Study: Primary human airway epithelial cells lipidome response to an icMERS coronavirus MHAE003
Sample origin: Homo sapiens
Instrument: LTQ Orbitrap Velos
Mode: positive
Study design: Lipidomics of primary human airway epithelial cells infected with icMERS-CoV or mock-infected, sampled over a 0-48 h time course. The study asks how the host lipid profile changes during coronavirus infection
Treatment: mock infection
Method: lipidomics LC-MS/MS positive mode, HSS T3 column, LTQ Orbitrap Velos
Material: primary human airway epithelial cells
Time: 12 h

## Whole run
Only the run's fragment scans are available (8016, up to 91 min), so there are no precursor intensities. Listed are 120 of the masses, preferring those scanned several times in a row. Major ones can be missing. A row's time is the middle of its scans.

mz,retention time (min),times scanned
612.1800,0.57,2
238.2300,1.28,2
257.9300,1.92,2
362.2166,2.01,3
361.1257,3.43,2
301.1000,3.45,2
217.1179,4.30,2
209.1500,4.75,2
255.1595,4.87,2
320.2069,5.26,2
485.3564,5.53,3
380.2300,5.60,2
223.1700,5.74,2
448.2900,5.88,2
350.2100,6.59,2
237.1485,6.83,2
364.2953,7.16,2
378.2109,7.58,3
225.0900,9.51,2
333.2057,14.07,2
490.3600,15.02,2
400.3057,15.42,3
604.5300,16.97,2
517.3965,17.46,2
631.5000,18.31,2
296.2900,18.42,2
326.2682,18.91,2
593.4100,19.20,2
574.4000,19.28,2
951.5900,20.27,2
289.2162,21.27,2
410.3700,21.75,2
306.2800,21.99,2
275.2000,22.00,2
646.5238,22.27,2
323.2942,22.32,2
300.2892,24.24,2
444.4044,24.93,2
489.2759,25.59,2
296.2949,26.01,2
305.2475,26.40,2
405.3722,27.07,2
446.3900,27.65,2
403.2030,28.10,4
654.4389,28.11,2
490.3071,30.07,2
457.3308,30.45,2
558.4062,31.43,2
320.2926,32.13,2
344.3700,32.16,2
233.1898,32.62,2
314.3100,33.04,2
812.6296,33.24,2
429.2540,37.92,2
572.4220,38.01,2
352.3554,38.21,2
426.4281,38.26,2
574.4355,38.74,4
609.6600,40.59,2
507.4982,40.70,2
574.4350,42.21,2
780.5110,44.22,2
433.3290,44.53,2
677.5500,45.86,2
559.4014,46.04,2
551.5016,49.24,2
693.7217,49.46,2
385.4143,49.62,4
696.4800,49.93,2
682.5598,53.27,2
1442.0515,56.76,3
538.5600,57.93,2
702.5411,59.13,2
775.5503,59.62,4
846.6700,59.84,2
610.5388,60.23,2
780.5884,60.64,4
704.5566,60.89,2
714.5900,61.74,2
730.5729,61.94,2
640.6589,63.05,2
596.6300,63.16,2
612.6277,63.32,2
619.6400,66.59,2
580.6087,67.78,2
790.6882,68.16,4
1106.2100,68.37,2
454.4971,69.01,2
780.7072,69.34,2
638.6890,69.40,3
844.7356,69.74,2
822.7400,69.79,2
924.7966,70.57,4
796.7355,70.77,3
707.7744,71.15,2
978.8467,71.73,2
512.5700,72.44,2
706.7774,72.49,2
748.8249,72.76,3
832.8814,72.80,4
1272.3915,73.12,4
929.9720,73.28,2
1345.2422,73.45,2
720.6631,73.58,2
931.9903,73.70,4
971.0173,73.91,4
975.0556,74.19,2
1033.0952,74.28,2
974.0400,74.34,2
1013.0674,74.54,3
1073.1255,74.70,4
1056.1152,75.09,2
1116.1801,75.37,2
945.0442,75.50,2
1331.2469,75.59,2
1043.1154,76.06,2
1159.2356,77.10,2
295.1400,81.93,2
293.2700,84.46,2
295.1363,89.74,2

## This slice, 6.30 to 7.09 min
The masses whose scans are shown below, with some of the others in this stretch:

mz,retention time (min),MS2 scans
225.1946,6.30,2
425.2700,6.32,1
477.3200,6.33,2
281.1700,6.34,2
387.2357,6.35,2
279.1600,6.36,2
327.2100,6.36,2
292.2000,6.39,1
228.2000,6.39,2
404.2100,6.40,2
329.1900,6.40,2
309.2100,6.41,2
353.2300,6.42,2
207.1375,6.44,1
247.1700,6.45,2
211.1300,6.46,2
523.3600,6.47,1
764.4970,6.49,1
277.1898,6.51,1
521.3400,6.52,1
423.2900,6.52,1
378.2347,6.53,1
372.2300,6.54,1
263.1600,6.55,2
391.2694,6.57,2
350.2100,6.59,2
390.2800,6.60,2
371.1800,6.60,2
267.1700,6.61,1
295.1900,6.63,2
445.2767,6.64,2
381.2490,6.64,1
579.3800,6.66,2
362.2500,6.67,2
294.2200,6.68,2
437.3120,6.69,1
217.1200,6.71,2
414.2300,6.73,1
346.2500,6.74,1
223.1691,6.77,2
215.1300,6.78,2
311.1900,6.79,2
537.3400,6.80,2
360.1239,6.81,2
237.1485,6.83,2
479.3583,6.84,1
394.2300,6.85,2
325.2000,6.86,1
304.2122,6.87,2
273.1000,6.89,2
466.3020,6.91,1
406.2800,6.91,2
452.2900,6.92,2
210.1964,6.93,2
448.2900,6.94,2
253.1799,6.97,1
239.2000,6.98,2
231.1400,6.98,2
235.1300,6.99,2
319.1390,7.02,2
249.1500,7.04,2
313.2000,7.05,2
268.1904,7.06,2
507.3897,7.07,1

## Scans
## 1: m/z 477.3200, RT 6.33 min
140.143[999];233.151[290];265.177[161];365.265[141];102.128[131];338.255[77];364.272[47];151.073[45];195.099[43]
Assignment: By mass alone: 140.143 C9H18N+, 102.128 C6H16N+.

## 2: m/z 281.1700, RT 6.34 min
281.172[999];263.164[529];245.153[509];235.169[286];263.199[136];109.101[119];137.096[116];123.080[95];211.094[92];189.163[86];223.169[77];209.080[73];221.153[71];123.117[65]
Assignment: By mass alone: 123.117 C9H15+, 109.101 C8H13+.

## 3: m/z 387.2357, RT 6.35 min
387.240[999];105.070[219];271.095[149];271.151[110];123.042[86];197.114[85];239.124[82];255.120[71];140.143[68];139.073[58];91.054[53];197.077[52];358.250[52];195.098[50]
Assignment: By mass alone: 140.143 C9H18N+, 105.070 C8H9+, 91.054 C7H7+. Commonly read as 91.054 (benzyl or tropylium), though other structures fit.

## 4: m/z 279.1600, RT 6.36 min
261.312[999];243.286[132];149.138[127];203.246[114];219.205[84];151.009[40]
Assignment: The ion is C16H23O4+. A better scan would help confirm this. Some main peaks are unassigned, so the spectrum may be mixed.

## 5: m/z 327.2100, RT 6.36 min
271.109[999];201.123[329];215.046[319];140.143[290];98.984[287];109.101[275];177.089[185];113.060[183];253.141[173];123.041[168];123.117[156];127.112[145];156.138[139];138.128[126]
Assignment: By mass alone: 140.143 C9H18N+, 138.128 C9H16N+, 123.117 C9H15+, 109.101 C8H13+.

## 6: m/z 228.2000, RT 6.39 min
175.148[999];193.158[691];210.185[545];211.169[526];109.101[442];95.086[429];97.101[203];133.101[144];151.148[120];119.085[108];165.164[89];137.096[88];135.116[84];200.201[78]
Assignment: No annotation.

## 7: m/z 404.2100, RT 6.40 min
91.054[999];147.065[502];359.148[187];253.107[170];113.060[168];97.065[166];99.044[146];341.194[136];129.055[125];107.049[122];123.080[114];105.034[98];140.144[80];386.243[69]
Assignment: Formula candidates: C19H34NO6S+ 0.09. By mass alone: 140.144 C9H18N+, 91.054 C7H7+. Commonly read as 91.054 (benzyl or tropylium), though other structures fit.

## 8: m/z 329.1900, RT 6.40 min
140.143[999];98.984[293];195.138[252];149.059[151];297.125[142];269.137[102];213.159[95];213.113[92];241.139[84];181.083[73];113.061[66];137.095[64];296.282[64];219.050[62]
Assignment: By mass alone: 140.143 C9H18N+.

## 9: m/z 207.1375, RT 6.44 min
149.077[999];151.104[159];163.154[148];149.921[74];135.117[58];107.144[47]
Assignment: The ion is C13H19O2+. A better scan would help confirm this. Some main peaks are unassigned, so the spectrum may be mixed.

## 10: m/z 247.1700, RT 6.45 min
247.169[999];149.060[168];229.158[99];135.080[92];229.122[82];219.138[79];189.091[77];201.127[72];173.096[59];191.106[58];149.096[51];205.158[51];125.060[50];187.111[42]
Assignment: The ion is C16H23O2+. Confidence 0.92.
Peaks: 125.060 C7H9O2+; 135.080 C9H11O+; 149.060 C9H9O2+ (C7H14 lost); 149.096 C10H13O+ (C6H10O lost); 173.096 C12H13O+ (C4H10O lost); 187.111 C13H15O+ (C3H8O lost); 189.091 C12H13O2+ (C4H10 lost); 191.106 C12H15O2+ (C4H8 lost); 201.127 C14H17O+ (C2H6O lost); 205.158 C14H21O+ (C2H2O lost); 219.138 C14H19O2+ (C2H4 lost); 229.158 C16H21O+ (H2O lost); 247.169 C16H23O2+ (precursor)

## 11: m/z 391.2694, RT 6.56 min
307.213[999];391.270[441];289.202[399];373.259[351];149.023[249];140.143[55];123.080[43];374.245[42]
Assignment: Likely formula C21H34N4O3 ([M+H]+, ion C21H35N4O3+). Confidence 0.91.
Peaks: 123.080 C8H11O+; 140.143 C9H18N+; 149.023 C8H5O3+; 289.202 C16H25N4O+; 307.213 C16H27N4O2+ (C5H8O lost); 373.259 C21H33N4O2+ (H2O lost); 374.245 C21H32N3O3+ (NH3 lost); 391.270 C21H35N4O3+ (precursor)
Candidates for C21H34N4O3 [M+H]+, with the chance of each: CCCCC(=O)Nc1cc(NC(=O)CCCC)c(NC(=O)CCCC)cc1N (in silico) (13%); CC(C)(C)C(=O)Nc1cc(NC(=O)C(C)(C)C)c(NC(=O)C(C)(C)C)cc1N (in silico) (5%); other (82%)

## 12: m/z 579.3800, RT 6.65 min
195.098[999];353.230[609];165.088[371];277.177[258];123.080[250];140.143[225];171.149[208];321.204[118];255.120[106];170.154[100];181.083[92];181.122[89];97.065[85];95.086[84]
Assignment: By mass alone: 140.143 C9H18N+, 95.086 C7H11+.

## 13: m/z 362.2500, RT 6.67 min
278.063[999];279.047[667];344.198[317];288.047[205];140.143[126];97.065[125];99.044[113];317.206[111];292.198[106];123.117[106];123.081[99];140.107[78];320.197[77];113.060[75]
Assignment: Ion formula probably C18H36NO6+. The call may need more than this one scan.

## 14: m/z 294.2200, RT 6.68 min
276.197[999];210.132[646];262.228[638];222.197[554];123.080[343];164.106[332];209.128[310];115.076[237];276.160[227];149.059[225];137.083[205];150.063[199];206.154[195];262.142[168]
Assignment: By mass alone: 115.076 C6H11O2+.

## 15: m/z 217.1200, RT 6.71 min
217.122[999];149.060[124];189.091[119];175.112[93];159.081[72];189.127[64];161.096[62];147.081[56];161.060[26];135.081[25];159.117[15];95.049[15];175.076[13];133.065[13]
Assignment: Likely formula C14H16O2 ([M+H]+, ion C14H17O2+). Confidence 0.76.
Peaks: 95.049 C6H7O+; 133.065 C9H9O+ (C5H8O lost); 135.081 C9H11O+ (C5H6O lost); 147.081 C10H11O+ (C4H6O lost); 149.060 C9H9O2+ (C5H8 lost); 159.081 C11H11O+ (C3H6O lost); 159.117 C12H15+ (C2H2O2 lost); 161.060 C10H9O2+ (C4H8 lost); 161.096 C11H13O+ (C3H4O lost); 175.076 C11H11O2+ (C3H6 lost); 175.112 C12H15O+ (C2H2O lost); 189.091 C12H13O2+ (C2H4 lost); 189.127 C13H17O+ (CO lost); 217.122 C14H17O2+ (precursor)

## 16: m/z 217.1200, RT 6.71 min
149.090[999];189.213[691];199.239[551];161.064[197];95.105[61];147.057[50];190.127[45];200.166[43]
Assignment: Ion formula probably C14H17O2+. A better scan would help confirm this. Some main peaks are unassigned, so the spectrum may be mixed.

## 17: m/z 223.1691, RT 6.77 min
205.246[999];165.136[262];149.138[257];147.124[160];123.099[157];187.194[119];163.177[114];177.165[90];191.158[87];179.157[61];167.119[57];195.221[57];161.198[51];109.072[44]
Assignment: The ion is C14H23O2+. A better scan would help confirm this. Some main peaks are unassigned, so the spectrum may be mixed.

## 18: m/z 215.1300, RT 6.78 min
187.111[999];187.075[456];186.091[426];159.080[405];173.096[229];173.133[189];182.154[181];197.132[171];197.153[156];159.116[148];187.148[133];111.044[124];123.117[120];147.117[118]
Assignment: By mass alone: 173.133 C13H17+, 159.116 C12H15+, 147.117 C11H15+, 123.117 C9H15+.

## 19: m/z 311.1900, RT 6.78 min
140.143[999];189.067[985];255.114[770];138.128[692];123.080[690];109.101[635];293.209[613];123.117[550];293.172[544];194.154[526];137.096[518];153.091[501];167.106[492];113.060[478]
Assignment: By mass alone: 140.143 C9H18N+, 138.128 C9H16N+, 123.117 C9H15+, 109.101 C8H13+.

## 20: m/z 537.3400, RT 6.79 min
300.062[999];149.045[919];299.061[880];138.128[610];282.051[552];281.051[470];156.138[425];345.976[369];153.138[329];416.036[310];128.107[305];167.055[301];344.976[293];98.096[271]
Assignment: By mass alone: 153.138 C9H17N2+, 138.128 C9H16N+, 98.096 C6H12N+.

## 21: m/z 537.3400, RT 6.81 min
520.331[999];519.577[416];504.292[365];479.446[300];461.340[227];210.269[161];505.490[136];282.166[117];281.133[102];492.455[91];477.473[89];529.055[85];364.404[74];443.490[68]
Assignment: Reads as siloxane background ion. A better scan would help confirm this. Confidence 0.93.

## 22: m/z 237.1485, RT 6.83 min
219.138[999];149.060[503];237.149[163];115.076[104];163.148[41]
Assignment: Likely formula C14H20O3 ([M+H]+, ion C14H21O3+). Confidence 1.00. Class: Organooxygen compounds.
Peaks: 115.076 C6H11O2+; 149.060 C9H9O2+ (C5H12O lost); 163.148 C12H19+ (C2H2O3 lost); 219.138 C14H19O2+ (H2O lost); 237.149 C14H21O3+ (precursor)

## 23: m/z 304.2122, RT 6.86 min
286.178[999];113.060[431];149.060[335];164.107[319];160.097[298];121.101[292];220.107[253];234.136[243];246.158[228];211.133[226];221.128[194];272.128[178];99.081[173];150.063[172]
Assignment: Formula candidates: C15H30NO5+ 0.13. By mass alone: 99.081 C6H11O+.

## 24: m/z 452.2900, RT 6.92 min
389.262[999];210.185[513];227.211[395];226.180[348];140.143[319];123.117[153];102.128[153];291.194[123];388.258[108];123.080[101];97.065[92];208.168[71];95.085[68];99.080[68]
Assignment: Ion formula probably C27H38N3O3+. A better scan would help confirm this. Confidence 0.80.
Peaks: 95.085 C7H11+; 97.065 C6H9O+; 99.080 C6H11O+; 102.128 C6H16N+; 123.080 C8H11O+; 123.117 C9H15+; 140.143 C9H18N+; 210.185 C13H24NO+; 226.180 C13H24NO2+; 227.211 C13H27N2O+; 291.194 C18H27O3+; 388.258 C22H34N3O3+ (C5H4 lost)

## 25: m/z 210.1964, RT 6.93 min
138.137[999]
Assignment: The ion is C12H24N3+. A better scan would help confirm this. Some main peaks are unassigned, so the spectrum may be mixed.

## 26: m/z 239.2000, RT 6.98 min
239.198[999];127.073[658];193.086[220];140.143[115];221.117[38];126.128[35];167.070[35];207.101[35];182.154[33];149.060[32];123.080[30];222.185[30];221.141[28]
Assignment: No annotation.

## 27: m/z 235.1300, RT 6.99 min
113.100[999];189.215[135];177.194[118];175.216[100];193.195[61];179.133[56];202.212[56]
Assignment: The ion is C12H20NaO3+. Another ion of the same compound would help confirm this. Some main peaks are unassigned, so the spectrum may be mixed.

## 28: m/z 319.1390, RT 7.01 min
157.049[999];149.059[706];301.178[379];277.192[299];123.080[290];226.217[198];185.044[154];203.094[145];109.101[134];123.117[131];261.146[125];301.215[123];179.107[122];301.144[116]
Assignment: Likely Acetyltriethyl citrate, CCOC(=O)CC(CC(=O)OCC)(OC(C)=O)C(=O)OCC (C14H22O8, [M+H]+). Confidence 0.77.
Peaks: 109.101 C8H13+; 123.080 C8H11O+; 123.117 C9H15+; 149.059 C9H9O2+; 157.049 C7H9O4+; 179.107 C11H15O2+; 185.044 C8H9O5+
Candidates for C14H22O8 [M+H]+, with the chance of each: Acetyltriethyl citrate, CCOC(=O)CC(CC(=O)OCC)(OC(C)=O)C(=O)OCC (77%); other (23%)

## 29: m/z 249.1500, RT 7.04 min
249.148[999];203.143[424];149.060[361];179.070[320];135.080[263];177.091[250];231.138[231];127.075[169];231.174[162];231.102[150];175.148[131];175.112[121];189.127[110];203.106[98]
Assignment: Likely formula C15H20O3 ([M+H]+, ion C15H21O3+). Confidence 0.71.
Peaks: 127.075 C7H11O2+; 135.080 C9H11O+; 149.060 C9H9O2+; 175.112 C12H15O+ (C3H6O2 lost); 175.148 C13H19+ (C2H2O3 lost); 177.091 C11H13O2+ (C4H8O lost); 179.070 C10H11O3+ (C5H10 lost); 189.127 C13H17O+ (C2H4O2 lost); 203.106 C13H15O2+ (C2H6O lost); 203.143 C14H19O+ (CH2O2 lost); 231.138 C15H19O2+ (H2O lost); 249.148 C15H21O3+ (precursor)

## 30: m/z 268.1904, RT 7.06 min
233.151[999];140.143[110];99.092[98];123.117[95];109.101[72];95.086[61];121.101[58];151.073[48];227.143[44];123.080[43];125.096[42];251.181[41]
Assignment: The ion is C15H26NO3+. A better scan would help confirm this.

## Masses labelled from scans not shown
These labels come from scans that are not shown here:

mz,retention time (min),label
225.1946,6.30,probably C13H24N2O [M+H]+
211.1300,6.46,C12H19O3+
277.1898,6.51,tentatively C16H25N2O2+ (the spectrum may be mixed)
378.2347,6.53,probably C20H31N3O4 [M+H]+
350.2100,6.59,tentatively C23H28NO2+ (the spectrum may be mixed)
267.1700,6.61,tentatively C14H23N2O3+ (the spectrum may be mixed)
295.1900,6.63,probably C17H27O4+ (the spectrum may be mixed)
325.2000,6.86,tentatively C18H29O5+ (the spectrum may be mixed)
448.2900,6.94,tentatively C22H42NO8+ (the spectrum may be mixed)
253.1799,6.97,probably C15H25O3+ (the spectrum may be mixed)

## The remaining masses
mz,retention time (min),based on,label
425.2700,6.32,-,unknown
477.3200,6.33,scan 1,unknown
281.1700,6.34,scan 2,unknown
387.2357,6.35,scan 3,unknown
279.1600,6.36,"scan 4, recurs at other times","probably C16H23O4+ (the spectrum may be mixed) (perhaps background, or a peak's tail)"
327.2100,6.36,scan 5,unknown
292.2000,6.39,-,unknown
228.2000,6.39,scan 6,unknown
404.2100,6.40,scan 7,unknown
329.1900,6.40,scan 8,unknown
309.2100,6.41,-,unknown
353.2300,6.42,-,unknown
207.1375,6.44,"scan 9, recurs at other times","probably C13H19O2+ (the spectrum may be mixed) (perhaps background, or a peak's tail)"
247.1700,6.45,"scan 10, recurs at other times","C16H23O2+ (perhaps background, or a peak's tail)"
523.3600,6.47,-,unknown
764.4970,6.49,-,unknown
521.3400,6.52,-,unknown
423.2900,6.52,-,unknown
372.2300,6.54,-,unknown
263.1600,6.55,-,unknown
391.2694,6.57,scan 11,probably C21H34N4O3 [M+H]+
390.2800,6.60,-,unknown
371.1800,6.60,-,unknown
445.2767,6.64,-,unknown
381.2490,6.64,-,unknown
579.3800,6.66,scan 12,unknown
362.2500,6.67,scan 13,tentatively C18H36NO6+
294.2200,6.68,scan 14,unknown
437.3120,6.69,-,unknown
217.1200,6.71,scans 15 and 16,probably C14H16O2 [M+H]+
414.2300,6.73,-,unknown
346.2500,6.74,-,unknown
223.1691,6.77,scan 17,probably C14H23O2+ (the spectrum may be mixed)
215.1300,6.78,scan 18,unknown
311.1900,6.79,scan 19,unknown
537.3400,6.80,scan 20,unknown
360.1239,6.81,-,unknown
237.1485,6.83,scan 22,probably C14H20O3 [M+H]+
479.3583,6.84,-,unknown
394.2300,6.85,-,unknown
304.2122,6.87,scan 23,unknown
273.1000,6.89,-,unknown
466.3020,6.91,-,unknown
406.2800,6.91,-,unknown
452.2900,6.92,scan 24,tentatively C27H38N3O3+
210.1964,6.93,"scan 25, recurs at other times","probably C12H24N3+ (the spectrum may be mixed) (perhaps background, or a peak's tail)"
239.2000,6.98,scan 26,unknown
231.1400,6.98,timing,probably [M+H-H2O]+ of the molecule that gives 249.1500 (C15H20O3)
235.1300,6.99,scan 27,probably C12H20NaO3+ (the spectrum may be mixed)
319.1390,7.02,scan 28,"likely Acetyltriethyl citrate, C14H22O8 [M+H]+, usually a lab contaminant"
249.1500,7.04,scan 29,probably C15H20O3 [M+H]+
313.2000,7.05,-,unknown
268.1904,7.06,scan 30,probably C15H26NO3+
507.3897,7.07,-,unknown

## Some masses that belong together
- At 7.04 min, 2 masses probably come from one molecule, C15H20O3: 249.1500 [M+H]+ and 231.1400 [M+H-H2O]+.